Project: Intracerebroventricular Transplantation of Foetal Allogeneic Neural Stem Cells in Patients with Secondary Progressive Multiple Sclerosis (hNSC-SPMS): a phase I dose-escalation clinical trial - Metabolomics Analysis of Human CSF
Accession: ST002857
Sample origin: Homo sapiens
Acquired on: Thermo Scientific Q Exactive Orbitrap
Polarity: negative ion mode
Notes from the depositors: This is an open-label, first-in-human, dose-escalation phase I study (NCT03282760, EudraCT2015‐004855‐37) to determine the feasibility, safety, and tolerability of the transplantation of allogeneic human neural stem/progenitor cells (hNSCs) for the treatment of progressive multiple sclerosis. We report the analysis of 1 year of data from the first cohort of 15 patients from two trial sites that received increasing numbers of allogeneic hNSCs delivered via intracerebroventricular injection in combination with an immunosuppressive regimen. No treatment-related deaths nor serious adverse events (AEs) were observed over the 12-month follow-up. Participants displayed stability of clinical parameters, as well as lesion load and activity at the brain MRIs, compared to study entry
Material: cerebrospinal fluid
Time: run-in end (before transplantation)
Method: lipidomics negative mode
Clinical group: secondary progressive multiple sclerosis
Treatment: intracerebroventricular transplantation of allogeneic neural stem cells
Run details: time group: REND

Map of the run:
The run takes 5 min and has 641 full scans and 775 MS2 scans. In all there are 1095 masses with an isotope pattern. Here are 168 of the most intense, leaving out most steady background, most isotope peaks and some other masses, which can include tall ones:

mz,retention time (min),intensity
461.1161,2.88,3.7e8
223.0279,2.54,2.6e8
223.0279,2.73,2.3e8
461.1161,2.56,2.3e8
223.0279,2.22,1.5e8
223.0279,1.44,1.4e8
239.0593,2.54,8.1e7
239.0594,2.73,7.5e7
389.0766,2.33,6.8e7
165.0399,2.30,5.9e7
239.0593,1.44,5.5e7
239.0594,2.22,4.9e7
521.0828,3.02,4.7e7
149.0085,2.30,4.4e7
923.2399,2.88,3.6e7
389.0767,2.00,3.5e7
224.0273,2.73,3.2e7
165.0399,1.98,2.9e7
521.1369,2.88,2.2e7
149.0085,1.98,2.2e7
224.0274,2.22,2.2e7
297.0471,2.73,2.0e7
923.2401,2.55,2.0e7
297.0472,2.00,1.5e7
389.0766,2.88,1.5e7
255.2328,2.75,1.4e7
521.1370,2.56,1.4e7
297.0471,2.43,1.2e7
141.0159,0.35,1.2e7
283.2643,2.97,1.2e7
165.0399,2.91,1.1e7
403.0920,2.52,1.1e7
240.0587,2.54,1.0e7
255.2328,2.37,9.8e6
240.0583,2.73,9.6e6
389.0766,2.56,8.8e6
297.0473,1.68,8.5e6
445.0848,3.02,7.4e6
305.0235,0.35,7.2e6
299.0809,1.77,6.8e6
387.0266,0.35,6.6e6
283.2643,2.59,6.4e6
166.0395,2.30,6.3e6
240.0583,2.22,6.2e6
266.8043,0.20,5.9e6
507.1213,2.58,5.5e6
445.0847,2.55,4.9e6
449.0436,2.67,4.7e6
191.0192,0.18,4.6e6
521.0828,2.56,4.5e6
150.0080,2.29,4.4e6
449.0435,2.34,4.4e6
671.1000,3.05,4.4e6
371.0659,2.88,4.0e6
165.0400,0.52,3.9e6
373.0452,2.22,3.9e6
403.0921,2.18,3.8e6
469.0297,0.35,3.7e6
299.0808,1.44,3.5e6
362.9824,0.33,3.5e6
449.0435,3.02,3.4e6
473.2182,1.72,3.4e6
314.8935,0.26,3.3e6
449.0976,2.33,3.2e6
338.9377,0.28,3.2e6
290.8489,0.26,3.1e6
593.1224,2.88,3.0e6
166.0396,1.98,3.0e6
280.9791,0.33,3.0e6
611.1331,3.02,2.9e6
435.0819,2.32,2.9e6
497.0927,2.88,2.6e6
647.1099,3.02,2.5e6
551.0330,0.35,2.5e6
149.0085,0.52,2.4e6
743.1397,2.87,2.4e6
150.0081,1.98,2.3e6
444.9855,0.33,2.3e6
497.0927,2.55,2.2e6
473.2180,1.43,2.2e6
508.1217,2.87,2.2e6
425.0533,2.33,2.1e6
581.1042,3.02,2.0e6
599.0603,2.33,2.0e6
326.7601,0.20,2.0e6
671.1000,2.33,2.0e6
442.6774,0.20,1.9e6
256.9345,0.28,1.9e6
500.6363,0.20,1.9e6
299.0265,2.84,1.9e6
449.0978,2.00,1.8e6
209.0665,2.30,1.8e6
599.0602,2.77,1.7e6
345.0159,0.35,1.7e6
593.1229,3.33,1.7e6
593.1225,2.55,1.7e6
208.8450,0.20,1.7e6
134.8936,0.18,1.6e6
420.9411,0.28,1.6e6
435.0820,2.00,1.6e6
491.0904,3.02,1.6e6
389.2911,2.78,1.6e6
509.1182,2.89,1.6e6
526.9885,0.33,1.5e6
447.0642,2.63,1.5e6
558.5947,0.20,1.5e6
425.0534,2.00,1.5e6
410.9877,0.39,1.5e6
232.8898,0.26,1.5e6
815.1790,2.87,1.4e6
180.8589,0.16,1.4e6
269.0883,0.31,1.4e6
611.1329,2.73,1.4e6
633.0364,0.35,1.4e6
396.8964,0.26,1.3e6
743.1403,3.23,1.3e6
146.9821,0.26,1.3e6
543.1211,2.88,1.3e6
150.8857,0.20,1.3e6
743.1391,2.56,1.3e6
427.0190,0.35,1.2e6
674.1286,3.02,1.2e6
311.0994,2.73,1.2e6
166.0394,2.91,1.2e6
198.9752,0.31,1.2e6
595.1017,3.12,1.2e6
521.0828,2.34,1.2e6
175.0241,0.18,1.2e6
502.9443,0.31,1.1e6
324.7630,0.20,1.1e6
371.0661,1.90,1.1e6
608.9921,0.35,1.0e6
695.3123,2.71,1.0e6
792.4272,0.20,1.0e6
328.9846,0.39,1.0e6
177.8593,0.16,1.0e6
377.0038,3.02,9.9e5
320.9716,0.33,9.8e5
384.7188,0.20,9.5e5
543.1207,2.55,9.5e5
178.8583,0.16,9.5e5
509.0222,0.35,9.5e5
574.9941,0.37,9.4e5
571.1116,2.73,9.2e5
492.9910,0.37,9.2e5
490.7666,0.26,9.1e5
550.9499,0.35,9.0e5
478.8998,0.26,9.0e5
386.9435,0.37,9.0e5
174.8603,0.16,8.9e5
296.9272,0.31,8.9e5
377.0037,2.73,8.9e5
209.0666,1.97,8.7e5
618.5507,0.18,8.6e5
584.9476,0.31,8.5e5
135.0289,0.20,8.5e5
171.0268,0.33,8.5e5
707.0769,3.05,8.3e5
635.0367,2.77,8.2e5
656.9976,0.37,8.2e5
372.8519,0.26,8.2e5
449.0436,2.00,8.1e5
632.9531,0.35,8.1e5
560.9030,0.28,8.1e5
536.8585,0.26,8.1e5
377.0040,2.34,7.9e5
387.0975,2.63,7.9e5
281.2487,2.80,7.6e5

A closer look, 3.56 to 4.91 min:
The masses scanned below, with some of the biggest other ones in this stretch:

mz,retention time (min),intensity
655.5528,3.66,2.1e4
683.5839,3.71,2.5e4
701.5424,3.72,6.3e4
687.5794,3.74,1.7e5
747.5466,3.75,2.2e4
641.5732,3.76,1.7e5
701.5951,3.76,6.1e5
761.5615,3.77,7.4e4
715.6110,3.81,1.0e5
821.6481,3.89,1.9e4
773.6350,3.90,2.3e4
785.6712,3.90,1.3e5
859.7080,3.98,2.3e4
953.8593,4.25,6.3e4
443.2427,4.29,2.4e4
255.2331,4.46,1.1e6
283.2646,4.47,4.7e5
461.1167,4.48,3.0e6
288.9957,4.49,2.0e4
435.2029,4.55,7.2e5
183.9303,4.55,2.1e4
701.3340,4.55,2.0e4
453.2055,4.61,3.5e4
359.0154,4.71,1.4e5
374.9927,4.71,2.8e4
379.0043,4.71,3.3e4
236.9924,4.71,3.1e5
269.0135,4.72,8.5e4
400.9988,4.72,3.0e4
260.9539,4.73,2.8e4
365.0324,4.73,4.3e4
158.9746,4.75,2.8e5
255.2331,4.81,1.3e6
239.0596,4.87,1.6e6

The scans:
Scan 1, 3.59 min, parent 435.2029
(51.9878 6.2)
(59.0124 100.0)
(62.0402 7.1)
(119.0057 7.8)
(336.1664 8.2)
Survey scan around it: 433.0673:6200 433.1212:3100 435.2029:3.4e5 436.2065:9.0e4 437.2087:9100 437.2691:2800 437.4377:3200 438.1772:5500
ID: Ion formula probably C23H31O8-. This scan alone may not settle the call.

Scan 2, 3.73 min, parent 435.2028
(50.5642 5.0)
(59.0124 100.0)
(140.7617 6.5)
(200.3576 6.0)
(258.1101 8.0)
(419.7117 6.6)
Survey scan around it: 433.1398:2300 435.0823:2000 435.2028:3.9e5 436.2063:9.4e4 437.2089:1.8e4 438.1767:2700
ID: Ion formula probably C23H31O8-. This scan alone may not settle the call.

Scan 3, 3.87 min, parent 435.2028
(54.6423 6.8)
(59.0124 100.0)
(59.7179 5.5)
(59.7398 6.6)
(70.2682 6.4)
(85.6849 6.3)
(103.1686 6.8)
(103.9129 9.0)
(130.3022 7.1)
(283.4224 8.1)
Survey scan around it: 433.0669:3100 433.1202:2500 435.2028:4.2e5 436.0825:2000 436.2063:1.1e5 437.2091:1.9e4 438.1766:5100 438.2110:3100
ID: Ion formula probably C23H31O8-. This scan alone may not settle the call.

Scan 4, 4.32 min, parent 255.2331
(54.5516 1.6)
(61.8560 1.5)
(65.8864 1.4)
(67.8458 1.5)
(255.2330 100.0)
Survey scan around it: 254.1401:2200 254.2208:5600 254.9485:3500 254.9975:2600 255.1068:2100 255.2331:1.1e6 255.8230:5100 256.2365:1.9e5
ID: Ion formula probably C16H31O2-. This scan alone may not settle the call.

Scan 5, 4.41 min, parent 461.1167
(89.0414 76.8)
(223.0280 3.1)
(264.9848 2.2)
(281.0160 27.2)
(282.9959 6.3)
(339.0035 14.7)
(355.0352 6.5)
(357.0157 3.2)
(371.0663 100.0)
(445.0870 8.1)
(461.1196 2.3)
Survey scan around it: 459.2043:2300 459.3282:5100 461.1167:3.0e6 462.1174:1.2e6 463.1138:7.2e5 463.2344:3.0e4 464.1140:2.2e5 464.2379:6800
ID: Formula candidates: C25H19ClFN4O2-, score 0.15.

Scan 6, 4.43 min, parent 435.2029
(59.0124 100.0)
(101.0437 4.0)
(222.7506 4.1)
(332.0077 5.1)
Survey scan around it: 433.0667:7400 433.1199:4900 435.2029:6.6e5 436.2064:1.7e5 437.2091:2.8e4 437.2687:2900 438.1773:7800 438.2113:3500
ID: Composition C23H31O8-; not identified further. This scan alone may not settle the call.

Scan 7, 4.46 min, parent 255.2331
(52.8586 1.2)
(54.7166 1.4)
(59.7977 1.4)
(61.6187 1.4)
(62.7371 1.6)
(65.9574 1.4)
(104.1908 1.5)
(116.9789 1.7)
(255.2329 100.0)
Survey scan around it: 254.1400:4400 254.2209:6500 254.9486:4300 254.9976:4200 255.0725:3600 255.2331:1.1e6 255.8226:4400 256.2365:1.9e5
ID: Ion formula probably C16H31O2-. This scan alone may not settle the call.

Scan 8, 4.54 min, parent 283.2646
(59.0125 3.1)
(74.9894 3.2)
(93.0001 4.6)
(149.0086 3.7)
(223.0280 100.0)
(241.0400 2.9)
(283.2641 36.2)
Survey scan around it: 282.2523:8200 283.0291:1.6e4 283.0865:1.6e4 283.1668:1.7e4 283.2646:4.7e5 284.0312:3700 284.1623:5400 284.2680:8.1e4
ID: Ion formula probably C18H35O2-. Some main peaks are unassigned, so the spectrum may be mixed.

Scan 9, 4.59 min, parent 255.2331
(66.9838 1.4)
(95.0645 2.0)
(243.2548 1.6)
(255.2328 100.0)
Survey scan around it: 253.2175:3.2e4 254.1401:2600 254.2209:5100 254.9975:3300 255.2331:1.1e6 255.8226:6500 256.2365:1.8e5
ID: Composition C16H31O2-; not identified further.

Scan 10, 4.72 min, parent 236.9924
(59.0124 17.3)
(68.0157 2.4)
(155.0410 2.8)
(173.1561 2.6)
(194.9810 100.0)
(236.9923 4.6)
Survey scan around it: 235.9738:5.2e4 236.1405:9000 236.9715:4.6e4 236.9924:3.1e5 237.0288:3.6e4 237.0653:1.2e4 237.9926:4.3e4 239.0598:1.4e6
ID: Formula candidates: C11H10BrO-, score 0.24.

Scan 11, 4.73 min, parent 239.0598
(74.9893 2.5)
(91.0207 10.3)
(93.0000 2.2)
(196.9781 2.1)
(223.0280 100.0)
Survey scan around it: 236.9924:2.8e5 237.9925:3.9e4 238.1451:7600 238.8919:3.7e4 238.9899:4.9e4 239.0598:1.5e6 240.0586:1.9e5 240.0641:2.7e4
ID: Formula candidates: C8H15O6S-, score 0.22; C11H12ClN2O2-, score 0.14.

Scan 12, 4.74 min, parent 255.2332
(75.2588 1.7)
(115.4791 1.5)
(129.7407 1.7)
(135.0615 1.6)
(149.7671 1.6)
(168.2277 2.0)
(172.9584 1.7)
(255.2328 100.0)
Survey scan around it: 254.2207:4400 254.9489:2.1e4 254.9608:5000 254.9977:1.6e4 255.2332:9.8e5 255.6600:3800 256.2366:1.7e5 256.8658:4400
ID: Ion formula probably C16H31O2-. This scan alone may not settle the call.

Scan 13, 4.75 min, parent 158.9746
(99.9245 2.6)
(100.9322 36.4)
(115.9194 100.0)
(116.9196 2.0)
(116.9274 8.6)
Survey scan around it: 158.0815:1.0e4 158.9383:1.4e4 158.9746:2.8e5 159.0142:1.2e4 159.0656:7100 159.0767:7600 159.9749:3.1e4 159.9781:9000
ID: Reads as inorganic or metal-containing ion.

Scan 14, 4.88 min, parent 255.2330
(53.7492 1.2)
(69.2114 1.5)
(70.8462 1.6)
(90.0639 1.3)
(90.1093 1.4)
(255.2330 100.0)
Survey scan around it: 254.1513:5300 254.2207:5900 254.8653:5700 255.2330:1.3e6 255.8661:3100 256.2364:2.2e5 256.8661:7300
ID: Ion formula probably C16H31O2-. This scan alone may not settle the call.

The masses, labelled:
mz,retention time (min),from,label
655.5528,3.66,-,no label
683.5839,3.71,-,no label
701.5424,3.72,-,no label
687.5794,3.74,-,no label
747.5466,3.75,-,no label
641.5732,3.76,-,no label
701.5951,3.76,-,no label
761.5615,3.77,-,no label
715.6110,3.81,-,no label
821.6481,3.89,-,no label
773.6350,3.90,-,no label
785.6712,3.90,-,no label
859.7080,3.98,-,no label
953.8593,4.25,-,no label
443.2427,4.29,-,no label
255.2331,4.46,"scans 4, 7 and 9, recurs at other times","tentatively C16H31O2- (perhaps background, or a peak's tail)"
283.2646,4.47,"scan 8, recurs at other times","tentatively C18H35O2- (the spectrum may be mixed) (perhaps background, or a peak's tail)"
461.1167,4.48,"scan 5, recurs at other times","no label (perhaps background, or a peak's tail)"
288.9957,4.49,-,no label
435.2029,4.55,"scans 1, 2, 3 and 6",tentatively C23H31O8-
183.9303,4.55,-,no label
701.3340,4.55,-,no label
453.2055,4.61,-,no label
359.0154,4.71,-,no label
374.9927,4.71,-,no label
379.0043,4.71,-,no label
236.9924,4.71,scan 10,no label
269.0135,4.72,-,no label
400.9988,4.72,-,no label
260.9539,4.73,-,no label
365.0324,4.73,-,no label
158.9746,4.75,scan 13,probably an inorganic or metal-containing ion
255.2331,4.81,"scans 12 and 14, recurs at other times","tentatively C16H31O2- (perhaps background, or a peak's tail)"
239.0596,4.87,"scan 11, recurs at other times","no label (perhaps background, or a peak's tail)"